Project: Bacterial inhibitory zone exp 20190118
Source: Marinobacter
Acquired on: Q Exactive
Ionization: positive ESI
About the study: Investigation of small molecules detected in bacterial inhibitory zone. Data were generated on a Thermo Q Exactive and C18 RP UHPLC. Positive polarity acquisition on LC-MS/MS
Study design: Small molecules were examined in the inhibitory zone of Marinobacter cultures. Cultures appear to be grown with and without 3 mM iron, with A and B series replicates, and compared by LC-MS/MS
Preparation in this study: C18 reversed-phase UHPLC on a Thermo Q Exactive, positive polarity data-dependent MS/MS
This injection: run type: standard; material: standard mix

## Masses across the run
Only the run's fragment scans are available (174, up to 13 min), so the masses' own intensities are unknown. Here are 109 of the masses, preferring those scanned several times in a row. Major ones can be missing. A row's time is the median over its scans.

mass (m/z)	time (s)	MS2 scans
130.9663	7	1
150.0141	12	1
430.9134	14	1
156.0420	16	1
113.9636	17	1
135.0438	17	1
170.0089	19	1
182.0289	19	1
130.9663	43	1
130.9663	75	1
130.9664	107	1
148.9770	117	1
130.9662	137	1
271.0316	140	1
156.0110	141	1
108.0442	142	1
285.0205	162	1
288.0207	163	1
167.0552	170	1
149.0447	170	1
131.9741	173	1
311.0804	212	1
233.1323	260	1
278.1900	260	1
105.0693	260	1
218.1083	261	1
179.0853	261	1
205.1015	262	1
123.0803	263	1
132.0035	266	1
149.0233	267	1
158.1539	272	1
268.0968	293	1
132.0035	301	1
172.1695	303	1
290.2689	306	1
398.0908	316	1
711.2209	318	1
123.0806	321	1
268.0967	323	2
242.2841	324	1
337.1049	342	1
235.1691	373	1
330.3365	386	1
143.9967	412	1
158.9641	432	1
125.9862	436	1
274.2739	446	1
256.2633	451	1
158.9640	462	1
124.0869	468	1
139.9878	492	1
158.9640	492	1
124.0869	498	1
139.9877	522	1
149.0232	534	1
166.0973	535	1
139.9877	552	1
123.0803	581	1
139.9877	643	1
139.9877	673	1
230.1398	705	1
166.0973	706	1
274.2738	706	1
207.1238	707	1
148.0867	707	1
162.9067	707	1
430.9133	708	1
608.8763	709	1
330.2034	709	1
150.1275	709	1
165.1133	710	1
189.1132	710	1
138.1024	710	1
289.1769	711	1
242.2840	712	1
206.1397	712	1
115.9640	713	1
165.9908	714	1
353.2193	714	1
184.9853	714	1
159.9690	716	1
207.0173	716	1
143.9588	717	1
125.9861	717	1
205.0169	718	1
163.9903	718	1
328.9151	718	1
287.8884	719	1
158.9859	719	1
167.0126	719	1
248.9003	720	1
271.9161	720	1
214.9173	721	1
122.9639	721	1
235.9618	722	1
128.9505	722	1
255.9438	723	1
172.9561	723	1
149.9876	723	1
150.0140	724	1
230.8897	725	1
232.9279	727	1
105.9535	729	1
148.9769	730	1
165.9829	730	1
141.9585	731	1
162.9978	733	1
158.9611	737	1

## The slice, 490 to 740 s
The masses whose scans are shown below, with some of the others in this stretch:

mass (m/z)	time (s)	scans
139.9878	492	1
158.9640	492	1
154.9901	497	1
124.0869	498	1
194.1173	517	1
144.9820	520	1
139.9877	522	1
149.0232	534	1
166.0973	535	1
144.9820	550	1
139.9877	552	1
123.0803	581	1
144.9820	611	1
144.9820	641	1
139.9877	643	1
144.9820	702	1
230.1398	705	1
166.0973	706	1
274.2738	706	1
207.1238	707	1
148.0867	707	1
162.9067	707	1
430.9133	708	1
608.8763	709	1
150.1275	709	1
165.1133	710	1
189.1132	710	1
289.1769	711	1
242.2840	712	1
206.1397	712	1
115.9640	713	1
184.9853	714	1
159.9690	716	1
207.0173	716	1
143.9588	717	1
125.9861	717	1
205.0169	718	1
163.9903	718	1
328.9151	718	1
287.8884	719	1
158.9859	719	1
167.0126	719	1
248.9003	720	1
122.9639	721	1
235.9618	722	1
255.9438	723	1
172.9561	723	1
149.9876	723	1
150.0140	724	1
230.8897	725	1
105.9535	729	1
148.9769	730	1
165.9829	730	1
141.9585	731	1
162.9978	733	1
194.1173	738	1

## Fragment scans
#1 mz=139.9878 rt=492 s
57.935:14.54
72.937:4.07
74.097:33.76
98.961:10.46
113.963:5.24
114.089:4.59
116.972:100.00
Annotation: Likely inorganic or metal-containing ion.

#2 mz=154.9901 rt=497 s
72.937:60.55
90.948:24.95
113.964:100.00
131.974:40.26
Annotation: Likely inorganic or metal-containing ion.

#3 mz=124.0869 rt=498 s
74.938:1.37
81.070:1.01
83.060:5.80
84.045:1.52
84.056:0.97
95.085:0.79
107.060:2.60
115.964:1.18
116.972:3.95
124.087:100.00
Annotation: Ion formula C6H10N3+; adduct and structure open.

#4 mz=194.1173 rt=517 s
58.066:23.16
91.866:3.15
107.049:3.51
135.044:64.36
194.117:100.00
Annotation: Tentatively (4-carboxyphenyl)methyl-trimethylazanium, C[N+](C)(C)Cc1ccc(C(=O)O)cc1 (C11H16NO2, [M]+).
Candidates for C11H16NO2 [M]+, with the chance of each: (4-carboxyphenyl)methyl-trimethylazanium, C[N+](C)(C)Cc1ccc(C(=O)O)cc1: 0.58; (3-carboxyphenyl)methyl-trimethylazanium, C[N+](C)(C)Cc1cccc(C(=O)O)c1: 0.06; not listed: 0.36

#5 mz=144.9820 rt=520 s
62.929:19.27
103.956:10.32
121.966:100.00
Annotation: Likely inorganic or metal-containing ion.

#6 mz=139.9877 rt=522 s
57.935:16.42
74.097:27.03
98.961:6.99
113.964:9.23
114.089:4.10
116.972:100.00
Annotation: Likely inorganic or metal-containing ion.

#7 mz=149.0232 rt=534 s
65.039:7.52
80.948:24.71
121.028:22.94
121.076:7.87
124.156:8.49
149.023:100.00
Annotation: Best ion formula, uncertain: C8H5O3+.

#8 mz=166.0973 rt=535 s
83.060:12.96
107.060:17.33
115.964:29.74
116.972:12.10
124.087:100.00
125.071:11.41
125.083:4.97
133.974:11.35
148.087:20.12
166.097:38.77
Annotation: C8H12N3O+; most likely C8H11N3O as [M+H]+. No structure assigned.

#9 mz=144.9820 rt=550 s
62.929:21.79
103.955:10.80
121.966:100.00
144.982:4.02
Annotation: Likely inorganic or metal-containing ion.

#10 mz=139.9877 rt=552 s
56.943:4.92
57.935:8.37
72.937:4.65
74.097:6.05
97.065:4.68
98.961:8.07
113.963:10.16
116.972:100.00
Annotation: Likely inorganic or metal-containing ion.

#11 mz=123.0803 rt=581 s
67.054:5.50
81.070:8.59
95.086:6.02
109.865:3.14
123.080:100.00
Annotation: C8H11O+; most likely C8H10O as [M+H]+. No structure assigned.
Candidates for C8H10O [M+H]+, with the chance of each: 4-Ethylphenol, CCc1ccc(O)cc1: 0.18; 2-Phenylethanol, OCCc1ccccc1: 0.04; 2-Ethylphenol, CCc1ccccc1O: 0.03; 2-Methylbenzyl alcohol, Cc1ccccc1CO: 0.03; not listed: 0.72

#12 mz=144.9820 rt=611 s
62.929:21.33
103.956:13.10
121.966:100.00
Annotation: Likely inorganic or metal-containing ion.

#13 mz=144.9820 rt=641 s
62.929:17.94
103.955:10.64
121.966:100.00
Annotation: Likely inorganic or metal-containing ion.

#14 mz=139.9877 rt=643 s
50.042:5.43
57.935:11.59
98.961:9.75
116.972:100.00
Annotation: Likely inorganic or metal-containing ion.

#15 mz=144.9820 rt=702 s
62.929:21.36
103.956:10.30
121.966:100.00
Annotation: Likely inorganic or metal-containing ion.

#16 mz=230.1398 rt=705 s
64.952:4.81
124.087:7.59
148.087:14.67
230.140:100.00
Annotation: Best ion formula, uncertain: C12H16N5+. This ion alone may not settle the call.

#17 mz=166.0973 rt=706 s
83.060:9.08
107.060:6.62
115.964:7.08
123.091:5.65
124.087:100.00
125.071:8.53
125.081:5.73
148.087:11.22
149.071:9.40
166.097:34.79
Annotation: Ion formula C8H12N3O+; adduct and structure open.

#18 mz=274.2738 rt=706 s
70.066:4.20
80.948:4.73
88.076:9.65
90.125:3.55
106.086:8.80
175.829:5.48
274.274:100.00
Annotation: Ion formula C16H36NO2+; adduct and structure open.

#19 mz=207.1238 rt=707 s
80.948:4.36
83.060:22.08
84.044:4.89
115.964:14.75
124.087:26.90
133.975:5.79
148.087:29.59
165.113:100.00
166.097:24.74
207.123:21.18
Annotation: Ion formula C10H15N4O+; adduct and structure open.

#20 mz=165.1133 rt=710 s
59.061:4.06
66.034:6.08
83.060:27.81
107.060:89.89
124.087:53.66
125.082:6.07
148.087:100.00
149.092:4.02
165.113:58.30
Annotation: Ion formula C8H13N4+; adduct and structure open.

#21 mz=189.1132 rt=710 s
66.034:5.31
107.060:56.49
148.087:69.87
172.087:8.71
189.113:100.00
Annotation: Ion formula C10H13N4+; adduct and structure open.

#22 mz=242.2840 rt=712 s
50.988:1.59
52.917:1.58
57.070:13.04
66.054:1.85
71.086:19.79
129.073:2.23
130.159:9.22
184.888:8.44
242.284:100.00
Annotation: Ion formula C16H36N+; adduct and structure open. Class: Organonitrogen compounds.

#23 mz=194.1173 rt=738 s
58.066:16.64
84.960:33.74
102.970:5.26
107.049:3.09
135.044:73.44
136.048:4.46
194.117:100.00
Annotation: Ion formula C11H16NO2+; adduct and structure open.
Candidates for C11H16NO2 [M]+, with the chance of each: (4-carboxyphenyl)methyl-trimethylazanium, C[N+](C)(C)Cc1ccc(C(=O)O)cc1: 0.32; (3-carboxyphenyl)methyl-trimethylazanium, C[N+](C)(C)Cc1cccc(C(=O)O)c1: 0.05; not listed: 0.63

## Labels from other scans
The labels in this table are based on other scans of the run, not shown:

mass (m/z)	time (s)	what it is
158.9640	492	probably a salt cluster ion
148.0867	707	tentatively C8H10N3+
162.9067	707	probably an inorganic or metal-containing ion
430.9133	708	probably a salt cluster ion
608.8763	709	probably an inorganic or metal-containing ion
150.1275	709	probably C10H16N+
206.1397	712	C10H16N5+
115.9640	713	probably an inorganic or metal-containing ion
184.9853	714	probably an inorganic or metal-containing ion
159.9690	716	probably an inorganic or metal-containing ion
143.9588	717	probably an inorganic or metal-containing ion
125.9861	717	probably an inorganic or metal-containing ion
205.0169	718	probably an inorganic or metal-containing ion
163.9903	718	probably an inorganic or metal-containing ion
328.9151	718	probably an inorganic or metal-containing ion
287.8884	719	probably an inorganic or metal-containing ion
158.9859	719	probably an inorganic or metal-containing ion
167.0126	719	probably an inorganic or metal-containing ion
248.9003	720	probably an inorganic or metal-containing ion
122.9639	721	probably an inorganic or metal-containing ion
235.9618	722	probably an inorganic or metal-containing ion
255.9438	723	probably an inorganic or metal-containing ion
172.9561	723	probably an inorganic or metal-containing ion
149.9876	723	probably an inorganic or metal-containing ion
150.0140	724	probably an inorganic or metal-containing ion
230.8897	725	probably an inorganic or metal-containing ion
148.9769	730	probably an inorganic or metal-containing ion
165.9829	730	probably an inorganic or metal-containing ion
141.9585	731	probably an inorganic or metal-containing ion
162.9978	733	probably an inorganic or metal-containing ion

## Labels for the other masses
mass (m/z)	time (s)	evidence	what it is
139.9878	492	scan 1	probably an inorganic or metal-containing ion
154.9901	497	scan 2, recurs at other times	probably an inorganic or metal-containing ion (perhaps background, or a peak's tail)
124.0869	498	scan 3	probably C6H10N3+
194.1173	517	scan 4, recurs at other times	tentatively (4-carboxyphenyl)methyl-trimethylazanium, C11H16NO2 [M]+, usually a lab contaminant (perhaps background, or a peak's tail)
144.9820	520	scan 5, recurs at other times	probably an inorganic or metal-containing ion (perhaps background, or a peak's tail)
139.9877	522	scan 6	probably an inorganic or metal-containing ion
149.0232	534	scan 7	tentatively C8H5O3+
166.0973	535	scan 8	probably C8H11N3O [M+H]+
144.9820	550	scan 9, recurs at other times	probably an inorganic or metal-containing ion (perhaps background, or a peak's tail)
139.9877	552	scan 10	probably an inorganic or metal-containing ion
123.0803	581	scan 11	probably C8H10O [M+H]+
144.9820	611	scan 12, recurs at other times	probably an inorganic or metal-containing ion (perhaps background, or a peak's tail)
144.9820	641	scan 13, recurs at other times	probably an inorganic or metal-containing ion (perhaps background, or a peak's tail)
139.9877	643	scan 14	probably an inorganic or metal-containing ion
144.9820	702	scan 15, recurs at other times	probably an inorganic or metal-containing ion (perhaps background, or a peak's tail)
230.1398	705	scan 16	tentatively C12H16N5+
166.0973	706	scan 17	C8H12N3O+
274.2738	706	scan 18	C16H36NO2+
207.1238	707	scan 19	C10H15N4O+
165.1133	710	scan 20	C8H13N4+
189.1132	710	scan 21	C10H13N4+
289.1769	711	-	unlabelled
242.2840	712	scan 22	C16H36N+
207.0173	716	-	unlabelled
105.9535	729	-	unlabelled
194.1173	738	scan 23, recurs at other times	C11H16NO2+ (perhaps background, or a peak's tail)